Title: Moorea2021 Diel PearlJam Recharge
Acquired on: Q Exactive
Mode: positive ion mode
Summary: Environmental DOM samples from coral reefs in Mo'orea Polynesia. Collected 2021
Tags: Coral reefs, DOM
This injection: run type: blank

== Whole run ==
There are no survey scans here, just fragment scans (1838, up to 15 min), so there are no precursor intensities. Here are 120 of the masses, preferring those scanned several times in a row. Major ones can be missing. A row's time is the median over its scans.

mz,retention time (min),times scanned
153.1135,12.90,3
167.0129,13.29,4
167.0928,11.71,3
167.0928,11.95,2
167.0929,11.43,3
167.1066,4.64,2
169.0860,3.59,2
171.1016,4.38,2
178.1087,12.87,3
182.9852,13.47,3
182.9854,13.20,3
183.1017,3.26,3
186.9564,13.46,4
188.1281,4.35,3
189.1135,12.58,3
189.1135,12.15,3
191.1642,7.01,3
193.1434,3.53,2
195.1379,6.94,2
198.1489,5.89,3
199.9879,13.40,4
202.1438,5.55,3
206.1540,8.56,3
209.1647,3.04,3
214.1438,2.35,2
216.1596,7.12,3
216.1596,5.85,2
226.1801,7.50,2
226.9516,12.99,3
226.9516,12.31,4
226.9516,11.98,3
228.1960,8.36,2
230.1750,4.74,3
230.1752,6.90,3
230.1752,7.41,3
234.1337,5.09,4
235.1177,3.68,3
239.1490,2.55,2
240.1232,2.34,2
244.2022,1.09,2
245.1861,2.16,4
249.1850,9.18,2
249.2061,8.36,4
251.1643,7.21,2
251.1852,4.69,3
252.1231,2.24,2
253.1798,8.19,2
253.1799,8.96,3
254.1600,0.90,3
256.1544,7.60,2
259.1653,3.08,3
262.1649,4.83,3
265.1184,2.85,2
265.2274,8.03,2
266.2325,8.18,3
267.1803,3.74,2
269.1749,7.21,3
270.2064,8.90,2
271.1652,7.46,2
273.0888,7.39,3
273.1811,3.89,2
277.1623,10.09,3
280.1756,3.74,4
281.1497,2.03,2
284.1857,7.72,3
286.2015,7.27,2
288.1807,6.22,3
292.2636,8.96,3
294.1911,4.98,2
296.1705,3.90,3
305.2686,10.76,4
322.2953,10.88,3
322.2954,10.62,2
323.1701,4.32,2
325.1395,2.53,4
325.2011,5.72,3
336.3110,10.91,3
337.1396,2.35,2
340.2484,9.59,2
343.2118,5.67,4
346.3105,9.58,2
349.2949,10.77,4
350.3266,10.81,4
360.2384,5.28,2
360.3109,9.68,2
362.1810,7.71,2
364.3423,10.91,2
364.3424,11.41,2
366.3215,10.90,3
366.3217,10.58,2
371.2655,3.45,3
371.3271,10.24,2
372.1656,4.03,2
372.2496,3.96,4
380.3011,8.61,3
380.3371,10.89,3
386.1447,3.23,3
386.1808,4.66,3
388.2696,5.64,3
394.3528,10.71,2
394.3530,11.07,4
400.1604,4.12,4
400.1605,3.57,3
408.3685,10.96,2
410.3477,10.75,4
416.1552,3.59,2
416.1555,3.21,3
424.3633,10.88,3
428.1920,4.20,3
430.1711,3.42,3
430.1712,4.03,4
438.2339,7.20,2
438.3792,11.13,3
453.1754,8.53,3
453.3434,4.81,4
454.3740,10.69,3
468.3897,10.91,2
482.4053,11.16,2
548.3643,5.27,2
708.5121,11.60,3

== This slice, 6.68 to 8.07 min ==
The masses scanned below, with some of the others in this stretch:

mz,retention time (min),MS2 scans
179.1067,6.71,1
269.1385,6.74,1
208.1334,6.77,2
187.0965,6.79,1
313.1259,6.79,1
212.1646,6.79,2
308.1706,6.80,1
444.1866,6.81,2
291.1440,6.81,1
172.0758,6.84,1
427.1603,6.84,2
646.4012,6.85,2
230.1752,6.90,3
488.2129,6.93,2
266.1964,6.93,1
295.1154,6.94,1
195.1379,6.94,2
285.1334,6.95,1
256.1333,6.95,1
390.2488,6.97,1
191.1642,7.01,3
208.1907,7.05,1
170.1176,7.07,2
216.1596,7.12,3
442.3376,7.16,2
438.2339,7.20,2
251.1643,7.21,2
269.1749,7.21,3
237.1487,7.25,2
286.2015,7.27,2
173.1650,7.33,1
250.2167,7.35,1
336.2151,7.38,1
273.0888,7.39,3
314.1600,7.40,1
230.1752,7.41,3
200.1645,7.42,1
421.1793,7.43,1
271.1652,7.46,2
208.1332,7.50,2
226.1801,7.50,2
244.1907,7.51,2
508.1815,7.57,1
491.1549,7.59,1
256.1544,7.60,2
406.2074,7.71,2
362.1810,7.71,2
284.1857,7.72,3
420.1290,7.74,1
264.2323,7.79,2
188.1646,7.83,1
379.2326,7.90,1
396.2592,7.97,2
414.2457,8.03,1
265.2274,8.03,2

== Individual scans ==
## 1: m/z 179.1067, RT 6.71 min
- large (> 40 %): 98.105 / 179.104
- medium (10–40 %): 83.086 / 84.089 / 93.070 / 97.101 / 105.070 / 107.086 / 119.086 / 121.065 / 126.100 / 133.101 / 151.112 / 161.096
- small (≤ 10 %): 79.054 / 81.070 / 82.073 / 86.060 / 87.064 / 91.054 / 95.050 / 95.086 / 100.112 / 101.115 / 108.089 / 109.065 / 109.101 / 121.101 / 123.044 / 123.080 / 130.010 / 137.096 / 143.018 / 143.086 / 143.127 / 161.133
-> Losses from the precursor: H2O to 161.096, CO to 151.112, CH2O2 to 133.101, C2H4O2 to 119.086. Fragments with one fitting formula: 151.112 C10H15O+, 137.096 C9H13O+, 133.101 C10H13+, 123.080 C8H11O+, 123.044 C7H7O2+, 121.101 C9H13+, 121.065 C8H9O+, 119.086 C9H11+, 109.101 C8H13+, 109.065 C7H9O+, 107.086 C8H11+, 105.070 C8H9+, 100.112 C6H14N+, 97.101 C7H13+, 95.086 C7H11+, 95.050 C6H7O+, 93.070 C7H9+, 91.054 C7H7+, 83.086 C6H11+, 81.070 C6H9+, 79.054 C6H7+. No formula scored well. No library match.

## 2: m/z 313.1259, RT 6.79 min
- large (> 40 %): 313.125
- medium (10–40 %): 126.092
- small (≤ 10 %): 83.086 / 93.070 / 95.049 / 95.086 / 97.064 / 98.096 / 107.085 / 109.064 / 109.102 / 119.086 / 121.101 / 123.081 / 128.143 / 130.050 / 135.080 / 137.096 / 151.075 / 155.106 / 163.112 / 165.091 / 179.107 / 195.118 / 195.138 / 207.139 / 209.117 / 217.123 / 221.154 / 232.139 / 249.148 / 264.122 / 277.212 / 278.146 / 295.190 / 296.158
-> C13H22NaO7+; most likely C13H22O7 as [M+Na]+. No structure assigned. This ion alone may not settle the call. Estimated probability 0.93.
Assigned peaks:
- 83.086: C6H11+
- 93.070: C7H9+
- 95.049: C6H7O+
- 95.086: C7H11+
- 97.064: C6H9O+
- 107.085: C8H11+
- 109.064: C7H9O+
- 109.102: C8H13+
- 119.086: C9H11+
- 121.101: C9H13+
- 123.081: C8H11O+
- 135.080: C9H11O+
- 137.096: C9H13O+
- 151.075: C9H11O2+
- 155.106: C9H15O2+
- 163.112: C11H15O+
- 165.091: C10H13O2+
- 179.107: C11H15O2+
- 195.138: C12H19O2+
- 209.117: C12H17O3+
- 313.125: C13H22NaO7+ precursor

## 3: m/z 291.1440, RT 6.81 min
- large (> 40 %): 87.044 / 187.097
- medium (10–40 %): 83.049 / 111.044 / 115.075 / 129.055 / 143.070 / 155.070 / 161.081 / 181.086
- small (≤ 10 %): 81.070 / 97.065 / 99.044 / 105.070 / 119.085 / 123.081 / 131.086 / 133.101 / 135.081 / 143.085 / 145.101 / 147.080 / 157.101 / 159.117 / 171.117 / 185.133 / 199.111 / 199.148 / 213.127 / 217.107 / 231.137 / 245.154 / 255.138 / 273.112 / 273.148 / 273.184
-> Elutes with scan 2, and the two masses fit one molecule, C13H22O7, as [M+Na]+ there and [M+H]+ here. The ion is then C13H23O7+.
Assigned peaks:
- 81.070: C6H9+
- 83.049: C5H7O+
- 87.044: C4H7O2+
- 97.065: C6H9O+
- 99.044: C5H7O2+
- 111.044: C6H7O2+
- 115.075: C6H11O2+
- 119.085: C9H11+
- 123.081: C8H11O+
- 129.055: C6H9O3+
- 131.086: C10H11+
- 135.081: C9H11O+
- 143.070: C7H11O3+
- 143.085: C11H11+
- 145.101: C11H13+
- 147.080: C10H11O+
- 155.070: C8H11O3+
- 157.101: C12H13+
- 161.081: C7H13O4+
- 181.086: C10H13O3+
- 187.097: C9H15O4+
- 217.107: C10H17O5+

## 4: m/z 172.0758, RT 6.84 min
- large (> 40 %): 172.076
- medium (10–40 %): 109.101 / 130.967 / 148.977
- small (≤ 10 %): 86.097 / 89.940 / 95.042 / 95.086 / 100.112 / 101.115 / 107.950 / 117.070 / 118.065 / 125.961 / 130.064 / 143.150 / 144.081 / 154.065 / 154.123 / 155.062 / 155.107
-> Best ion formula, uncertain: C11H10NO+. This spectrum alone may not be enough to confirm it.

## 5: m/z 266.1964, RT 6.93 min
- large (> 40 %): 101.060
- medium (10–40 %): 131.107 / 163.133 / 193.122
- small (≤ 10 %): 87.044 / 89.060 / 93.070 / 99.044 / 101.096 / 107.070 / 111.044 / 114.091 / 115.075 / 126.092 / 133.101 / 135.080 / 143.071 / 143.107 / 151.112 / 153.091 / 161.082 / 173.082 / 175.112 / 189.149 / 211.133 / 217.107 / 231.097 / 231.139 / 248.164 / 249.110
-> C12H28NO5+; most likely C12H24O5 as [M+NH4]+. No structure assigned. Estimated probability 0.97.
Assigned peaks:
- 87.044: C4H7O2+
- 89.060: C4H9O2+
- 101.060: C5H9O2+
- 107.070: C4H11O3+
- 131.107: C7H15O2+
- 135.080: C9H11O+
- 163.133: C8H19O3+

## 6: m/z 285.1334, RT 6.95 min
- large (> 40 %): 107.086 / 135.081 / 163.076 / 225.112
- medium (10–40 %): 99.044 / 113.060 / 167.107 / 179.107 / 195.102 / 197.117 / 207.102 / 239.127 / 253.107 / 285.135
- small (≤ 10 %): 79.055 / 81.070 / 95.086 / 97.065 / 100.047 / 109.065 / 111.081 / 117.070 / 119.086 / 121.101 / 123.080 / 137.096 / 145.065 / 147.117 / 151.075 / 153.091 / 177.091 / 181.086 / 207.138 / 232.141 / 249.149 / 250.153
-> Composition C14H21O6+; not identified further. Estimated probability 0.98.
Assigned peaks:
- 79.055: C6H7+
- 81.070: C6H9+
- 95.086: C7H11+
- 97.065: C6H9O+
- 99.044: C5H7O2+
- 107.086: C8H11+
- 109.065: C7H9O+
- 111.081: C7H11O+
- 113.060: C6H9O2+
- 117.070: C9H9+
- 119.086: C9H11+
- 121.101: C9H13+
- 123.080: C8H11O+
- 135.081: C9H11O+
- 137.096: C9H13O+
- 145.065: C10H9O+
- 147.117: C11H15+
- 151.075: C9H11O2+
- 153.091: C9H13O2+
- 163.076: C10H11O2+
- 167.107: C10H15O2+
- 177.091: C11H13O2+
- 179.107: C11H15O2+
- 181.086: C10H13O3+
- 195.102: C11H15O3+
- 197.117: C11H17O3+
- 207.102: C12H15O3+
- 207.138: C13H19O2+
- 225.112: C12H17O4+
- 239.127: C13H19O4+
- 253.107: C13H17O5+
- 285.135: C14H21O6+ precursor

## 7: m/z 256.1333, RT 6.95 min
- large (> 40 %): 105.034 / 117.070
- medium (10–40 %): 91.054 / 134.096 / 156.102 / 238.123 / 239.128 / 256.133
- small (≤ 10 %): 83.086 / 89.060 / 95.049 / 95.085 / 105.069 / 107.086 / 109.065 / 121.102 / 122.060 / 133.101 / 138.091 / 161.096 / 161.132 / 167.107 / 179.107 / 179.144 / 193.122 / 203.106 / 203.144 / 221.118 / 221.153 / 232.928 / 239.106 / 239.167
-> Level 3: C16H17NO2 | [M+H]+ | N-Benzoyl-L-phenylalaninol or isomer | O=C(NC(CO)Cc1ccccc1)c1ccccc1. Class: Benzene and substituted derivatives.
Assigned peaks:
- 91.054: C7H7+
- 95.049: C6H7O+
- 105.034: C7H5O+
- 117.070: C9H9+
- 122.060: C7H8NO+
- 134.096: C9H12N+
- 238.123: C16H16NO+
- 239.106: C16H15O2+
- 256.133: C16H18NO2+ precursor

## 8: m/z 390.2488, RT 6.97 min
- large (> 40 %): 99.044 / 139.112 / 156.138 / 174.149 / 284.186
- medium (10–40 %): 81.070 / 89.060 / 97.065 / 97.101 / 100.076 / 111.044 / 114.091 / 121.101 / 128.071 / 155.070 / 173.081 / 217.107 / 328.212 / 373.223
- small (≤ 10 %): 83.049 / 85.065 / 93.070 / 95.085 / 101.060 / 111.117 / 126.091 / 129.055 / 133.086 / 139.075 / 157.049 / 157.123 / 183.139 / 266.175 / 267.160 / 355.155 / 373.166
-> Composition C19H36NO7+; not identified further. Estimated probability 0.99. Class: Fatty Acyls.
Assigned peaks:
- 81.070: C6H9+
- 83.049: C5H7O+
- 89.060: C4H9O2+
- 93.070: C7H9+
- 95.085: C7H11+
- 97.065: C6H9O+
- 97.101: C7H13+
- 99.044: C5H7O2+
- 100.076: C5H10NO+
- 111.044: C6H7O2+
- 111.117: C8H15+
- 114.091: C6H12NO+
- 121.101: C9H13+
- 126.091: C7H12NO+
- 128.071: C6H10NO2+
- 129.055: C6H9O3+
- 133.086: C6H13O3+
- 139.075: C8H11O2+
- 139.112: C9H15O+
- 155.070: C8H11O3+
- 156.138: C9H18NO+
- 157.049: C7H9O4+
- 157.123: C9H17O2+
- 173.081: C8H13O4+
- 174.149: C9H20NO2+
- 183.139: C11H19O2+
- 217.107: C10H17O5+
- 284.186: C15H26NO4+
- 328.212: C17H30NO5+
- 373.223: C19H33O7+

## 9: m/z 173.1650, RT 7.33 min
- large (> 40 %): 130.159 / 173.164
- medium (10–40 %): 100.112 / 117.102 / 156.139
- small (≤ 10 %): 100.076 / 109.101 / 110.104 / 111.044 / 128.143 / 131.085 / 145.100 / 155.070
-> C9H21N2O+; most likely C9H20N2O as [M+H]+. No structure assigned. Estimated probability 0.97.
Assigned peaks:
- 100.076: C5H10NO+
- 100.112: C6H14N+
- 117.102: C5H13N2O+
- 128.143: C8H18N+
- 130.159: C8H20N+
- 156.139: C9H18NO+
- 173.164: C9H21N2O+ precursor
Structure candidates for C9H20N2O [M+H]+, most likely first:
- 1,1-dibutylurea, CCCCN(CCCC)C(N)=O (0.46)
- other (0.54)

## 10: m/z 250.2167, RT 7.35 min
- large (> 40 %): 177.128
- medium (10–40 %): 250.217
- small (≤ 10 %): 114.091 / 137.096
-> Composition C16H28NO+; not identified further. Estimated probability 0.99.
Assigned peaks:
- 177.128: C12H17O+
- 250.217: C16H28NO+ precursor

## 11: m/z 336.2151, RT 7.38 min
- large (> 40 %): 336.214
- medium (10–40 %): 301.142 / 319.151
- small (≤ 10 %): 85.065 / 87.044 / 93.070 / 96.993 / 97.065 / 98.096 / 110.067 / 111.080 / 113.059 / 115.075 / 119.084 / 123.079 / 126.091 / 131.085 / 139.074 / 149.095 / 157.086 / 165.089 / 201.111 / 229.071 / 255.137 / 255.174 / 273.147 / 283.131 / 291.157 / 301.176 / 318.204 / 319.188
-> Losses from the precursor: NH3 to 319.188, H2O to 318.204, C2H7N to 291.157. Fragments with one fitting formula: 157.086 C8H13O3+, 115.075 C6H11O2+, 113.059 C6H9O2+, 111.080 C7H11O+, 98.096 C6H12N+, 97.065 C6H9O+, 93.070 C7H9+, 87.044 C4H7O2+, 85.065 C5H9O+. No formula scored well. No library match.

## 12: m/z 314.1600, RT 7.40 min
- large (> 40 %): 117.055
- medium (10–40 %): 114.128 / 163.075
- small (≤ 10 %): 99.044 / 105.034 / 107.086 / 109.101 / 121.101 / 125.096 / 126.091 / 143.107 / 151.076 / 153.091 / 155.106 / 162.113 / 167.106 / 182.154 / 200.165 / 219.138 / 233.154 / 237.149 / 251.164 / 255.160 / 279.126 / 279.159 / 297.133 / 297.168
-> Composition C15H24NO6+; not identified further. Estimated probability 0.96.
Assigned peaks:
- 117.055: C5H9O3+
- 162.113: C7H16NO3+
- 163.075: C10H11O2+
- 182.154: C11H20NO+
- 200.165: C11H22NO2+

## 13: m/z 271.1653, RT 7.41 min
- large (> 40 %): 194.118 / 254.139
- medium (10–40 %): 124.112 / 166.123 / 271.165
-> C13H23N2O4+; most likely C13H19NO4 as [M+NH4]+. No structure assigned. Estimated probability 0.86.
Assigned peaks:
- 124.112: C8H14N+
- 166.123: C10H16NO+
- 194.118: C11H16NO2+
- 254.139: C13H20NO4+
- 271.165: C13H23N2O4+ precursor

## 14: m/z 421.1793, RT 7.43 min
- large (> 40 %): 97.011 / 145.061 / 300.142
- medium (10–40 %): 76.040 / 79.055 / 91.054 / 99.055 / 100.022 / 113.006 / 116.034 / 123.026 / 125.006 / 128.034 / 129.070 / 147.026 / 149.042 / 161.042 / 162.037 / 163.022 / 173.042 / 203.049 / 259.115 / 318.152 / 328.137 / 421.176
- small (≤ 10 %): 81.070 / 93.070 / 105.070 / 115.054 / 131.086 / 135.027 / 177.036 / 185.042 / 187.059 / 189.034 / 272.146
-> Best ion formula, uncertain: C21H29N2O5S+. Estimated probability 0.82.
Assigned peaks:
- 76.040: C2H6NO2+
- 79.055: C6H7+
- 81.070: C6H9+
- 91.054: C7H7+
- 93.070: C7H9+
- 97.011: C5H5S+
- 99.055: C4H7N2O+
- 100.022: C4H6NS+
- 105.070: C8H9+
- 113.006: C5H5OS+
- 115.054: C9H7+
- 116.034: C4H6NO3+
- 123.026: C7H7S+
- 125.006: C6H5OS+
- 128.034: C5H6NO3+
- 129.070: C10H9+
- 131.086: C10H11+
- 135.027: C8H7S+
- 145.061: C5H9N2O3+
- 147.026: C9H7S+
- 149.042: C9H9S+
- 161.042: C10H9S+
- 162.037: C9H8NS+
- 163.022: C9H7OS+
- 173.042: C11H9S+
- 185.042: C12H9S+
- 259.115: C16H19OS+
- 272.146: C17H22NS+
- 300.142: C18H22NOS+
- 318.152: C18H24NO2S+
- 328.137: C19H22NO2S+
- 421.176: C21H29N2O5S+ precursor

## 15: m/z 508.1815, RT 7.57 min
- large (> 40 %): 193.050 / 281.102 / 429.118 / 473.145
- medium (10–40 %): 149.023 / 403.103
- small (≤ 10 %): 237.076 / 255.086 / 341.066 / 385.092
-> Tentatively O=C(OCCO)c1ccc(C(=O)OCCOC(=O)c2ccc(C(=O)OCCOCCO)cc2)cc1 or a related isomer (C24H26O11, [M+NH4]+). Estimated probability 0.51.
Assigned peaks:
- 149.023: C8H5O3+
- 193.050: C10H9O4+
- 255.086: C12H15O6+
- 281.102: C14H17O6+
- 403.103: C20H19O9+
- 429.118: C22H21O9+
- 473.145: C24H25O10+
Structure candidates for C24H26O11 [M+NH4]+, most likely first:
- O=C(OCCO)c1ccc(C(=O)OCCOC(=O)c2ccc(C(=O)OCCOCCO)cc2)cc1 (0.14)
- other (0.86)

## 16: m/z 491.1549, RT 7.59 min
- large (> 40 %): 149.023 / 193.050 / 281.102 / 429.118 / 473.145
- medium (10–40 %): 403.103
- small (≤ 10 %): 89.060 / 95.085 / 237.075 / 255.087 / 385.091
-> Appears at about the same time as scan 15, and the two masses fit one molecule, C24H26O11, as [M+NH4]+ there and [M+H]+ here. The ion is then C24H27O11+.
Assigned peaks:
- 149.023: C8H5O3+
- 193.050: C10H9O4+
- 255.087: C12H15O6+
- 281.102: C14H17O6+
- 385.091: C20H17O8+
- 403.103: C20H19O9+
- 429.118: C22H21O9+
- 473.145: C24H25O10+

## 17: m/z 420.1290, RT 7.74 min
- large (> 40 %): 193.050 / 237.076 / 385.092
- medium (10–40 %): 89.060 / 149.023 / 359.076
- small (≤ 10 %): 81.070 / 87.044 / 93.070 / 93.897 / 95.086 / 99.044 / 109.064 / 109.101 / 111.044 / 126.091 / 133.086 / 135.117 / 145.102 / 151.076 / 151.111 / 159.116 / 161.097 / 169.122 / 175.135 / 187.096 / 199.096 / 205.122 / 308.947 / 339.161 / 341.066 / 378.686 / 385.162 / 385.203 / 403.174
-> Tentatively O=C(O)c1ccc(C(=O)OCCOC(=O)c2ccc(C(=O)OCCO)cc2)cc1 (C20H18O9, [M+NH4]+). Estimated probability 0.58. Class: Benzene and substituted derivatives.
Assigned peaks:
- 87.044: C4H7O2+
- 89.060: C4H9O2+
- 99.044: C5H7O2+
- 133.086: C6H13O3+
- 149.023: C8H5O3+
- 193.050: C10H9O4+
- 237.076: C12H13O5+
- 341.066: C18H13O7+
- 359.076: C18H15O8+
- 385.092: C20H17O8+
Structure candidates for C20H18O9 [M+NH4]+, most likely first:
- O=C(O)c1ccc(C(=O)OCCOC(=O)c2ccc(C(=O)OCCO)cc2)cc1 (0.58)
- O=C(O)c1cccc(C(=O)OCCOC(=O)c2ccc(C(=O)OCCO)cc2)c1 (0.05)
- other (0.37)

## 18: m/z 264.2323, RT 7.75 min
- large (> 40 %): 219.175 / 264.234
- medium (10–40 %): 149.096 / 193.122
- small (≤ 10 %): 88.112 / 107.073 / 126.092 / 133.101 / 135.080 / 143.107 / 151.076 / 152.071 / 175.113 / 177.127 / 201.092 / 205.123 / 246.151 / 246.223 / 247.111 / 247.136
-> Composition C17H30NO+; not identified further. Estimated probability 0.94. Class: Benzene and substituted derivatives.
Assigned peaks:
- 149.096: C10H13O+
- 177.127: C12H17O+
- 219.175: C15H23O+
- 264.234: C17H30NO+ precursor

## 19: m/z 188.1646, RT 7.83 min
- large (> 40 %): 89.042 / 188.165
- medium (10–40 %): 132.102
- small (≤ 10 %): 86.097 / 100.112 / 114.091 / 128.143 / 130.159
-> Composition C10H22NO2+; not identified further.

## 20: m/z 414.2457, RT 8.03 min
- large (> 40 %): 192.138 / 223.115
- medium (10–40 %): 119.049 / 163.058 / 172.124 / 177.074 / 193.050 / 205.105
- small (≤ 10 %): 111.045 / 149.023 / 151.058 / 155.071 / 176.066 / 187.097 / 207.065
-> Tentative formulas, best first: C25H36NO2S+, score 0.19. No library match.

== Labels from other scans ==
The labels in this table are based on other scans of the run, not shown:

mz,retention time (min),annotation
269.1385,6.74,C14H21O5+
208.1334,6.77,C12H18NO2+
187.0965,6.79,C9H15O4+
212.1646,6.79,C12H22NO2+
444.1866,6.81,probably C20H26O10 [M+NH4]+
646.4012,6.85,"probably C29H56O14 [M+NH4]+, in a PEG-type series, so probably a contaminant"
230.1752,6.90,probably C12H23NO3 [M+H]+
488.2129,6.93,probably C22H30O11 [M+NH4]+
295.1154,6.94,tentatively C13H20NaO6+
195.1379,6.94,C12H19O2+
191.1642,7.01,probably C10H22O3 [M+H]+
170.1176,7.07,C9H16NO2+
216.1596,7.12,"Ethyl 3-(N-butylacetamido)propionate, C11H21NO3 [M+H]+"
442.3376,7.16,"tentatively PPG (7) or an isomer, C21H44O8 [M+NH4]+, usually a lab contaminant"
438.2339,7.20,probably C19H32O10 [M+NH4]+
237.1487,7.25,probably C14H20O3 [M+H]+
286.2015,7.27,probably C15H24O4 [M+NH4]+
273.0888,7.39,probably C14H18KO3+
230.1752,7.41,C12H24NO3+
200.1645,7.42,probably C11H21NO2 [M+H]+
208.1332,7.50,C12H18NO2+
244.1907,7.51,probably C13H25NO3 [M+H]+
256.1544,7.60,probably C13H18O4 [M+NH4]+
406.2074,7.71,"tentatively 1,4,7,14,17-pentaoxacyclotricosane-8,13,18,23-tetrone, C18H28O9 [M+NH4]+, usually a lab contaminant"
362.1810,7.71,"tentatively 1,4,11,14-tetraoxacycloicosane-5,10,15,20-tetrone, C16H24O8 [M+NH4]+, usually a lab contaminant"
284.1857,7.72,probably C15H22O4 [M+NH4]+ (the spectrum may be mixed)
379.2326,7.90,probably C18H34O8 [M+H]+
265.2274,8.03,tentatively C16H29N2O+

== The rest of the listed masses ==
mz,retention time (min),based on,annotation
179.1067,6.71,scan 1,not assigned
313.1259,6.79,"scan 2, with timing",probably [M+Na]+ of the molecule that gives 291.1440 (C13H22O7)
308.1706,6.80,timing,probably [M+NH4]+ of the molecule that gives 291.1440 (C13H22O7)
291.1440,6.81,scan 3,probably C13H22O7 [M+H]+
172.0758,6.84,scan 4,tentatively C11H10NO+
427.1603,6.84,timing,probably [M+H]+ of the molecule that gives 444.1866 (C20H26O10)
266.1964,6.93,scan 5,probably C12H24O5 [M+NH4]+
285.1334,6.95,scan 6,C14H21O6+
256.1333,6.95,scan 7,"tentatively N-Benzoyl-L-phenylalaninol or an isomer, C16H17NO2 [M+H]+"
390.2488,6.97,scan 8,C19H36NO7+
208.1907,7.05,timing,probably [M+NH4]+ of the molecule that gives 191.1642 (C10H22O3)
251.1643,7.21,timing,probably [M+H-H2O]+ of the molecule that gives 286.2015 (C15H24O4)
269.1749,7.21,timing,probably [M+H]+ of the molecule that gives 286.2015 (C15H24O4)
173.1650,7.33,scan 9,probably C9H20N2O [M+H]+
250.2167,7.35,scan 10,C16H28NO+
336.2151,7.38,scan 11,not assigned
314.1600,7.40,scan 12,C15H24NO6+
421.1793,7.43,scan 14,tentatively C21H29N2O5S+
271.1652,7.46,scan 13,probably C13H19NO4 [M+NH4]+
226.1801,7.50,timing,probably [M+H-H2O]+ of the molecule that gives 244.1907 (C13H25NO3)
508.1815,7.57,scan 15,"tentatively O=C(OCCO)c1ccc(C(=O)OCCOC(=O)c2ccc(C(=O)OCCOCCO)cc2)cc1 or an isomer, C24H26O11 [M+NH4]+, usually a lab contaminant"
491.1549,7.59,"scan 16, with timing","probably [M+H]+ of the molecule that gives 508.1815 (C24H26O11), usually a lab contaminant"
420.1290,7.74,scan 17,"tentatively O=C(O)c1ccc(C(=O)OCCOC(=O)c2ccc(C(=O)OCCO)cc2)cc1, C20H18O9 [M+NH4]+, usually a lab contaminant"
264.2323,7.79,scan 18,C17H30NO+
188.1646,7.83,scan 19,probably C10H22NO2+
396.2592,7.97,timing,probably [M+NH4]+ of the molecule that gives 379.2326 (C18H34O8)
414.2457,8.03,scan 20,not assigned

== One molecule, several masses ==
- At 6.81 min, 2 masses probably come from one molecule, C20H26O10: 444.1866 [M+NH4]+ and 427.1603 [M+H]+.
- At 6.81 min, 3 masses probably come from one molecule, C13H22O7: 291.1440 [M+H]+, 313.1259 [M+Na]+ and 308.1706 [M+NH4]+.
- At 7.01 min, 2 masses probably come from one molecule, C10H22O3: 191.1642 [M+H]+ and 208.1907 [M+NH4]+.
- At 7.27 min, 3 masses probably come from one molecule, C15H24O4: 286.2015 [M+NH4]+, 269.1749 [M+H]+ and 251.1643 [M+H-H2O]+.
- At 7.51 min, 2 masses probably come from one molecule, C13H25NO3: 244.1907 [M+H]+ and 226.1801 [M+H-H2O]+.
- At 7.57 min, 2 masses probably come from one molecule, tentatively O=C(OCCO)c1ccc(C(=O)OCCOC(=O)c2ccc(C(=O)OCCOCCO)cc2)cc1 or an isomer (C24H26O11), usually a lab contaminant: 508.1815 [M+NH4]+ and 491.1549 [M+H]+.
- At 7.90 min, 2 masses probably come from one molecule, C18H34O8: 379.2326 [M+H]+ and 396.2592 [M+NH4]+.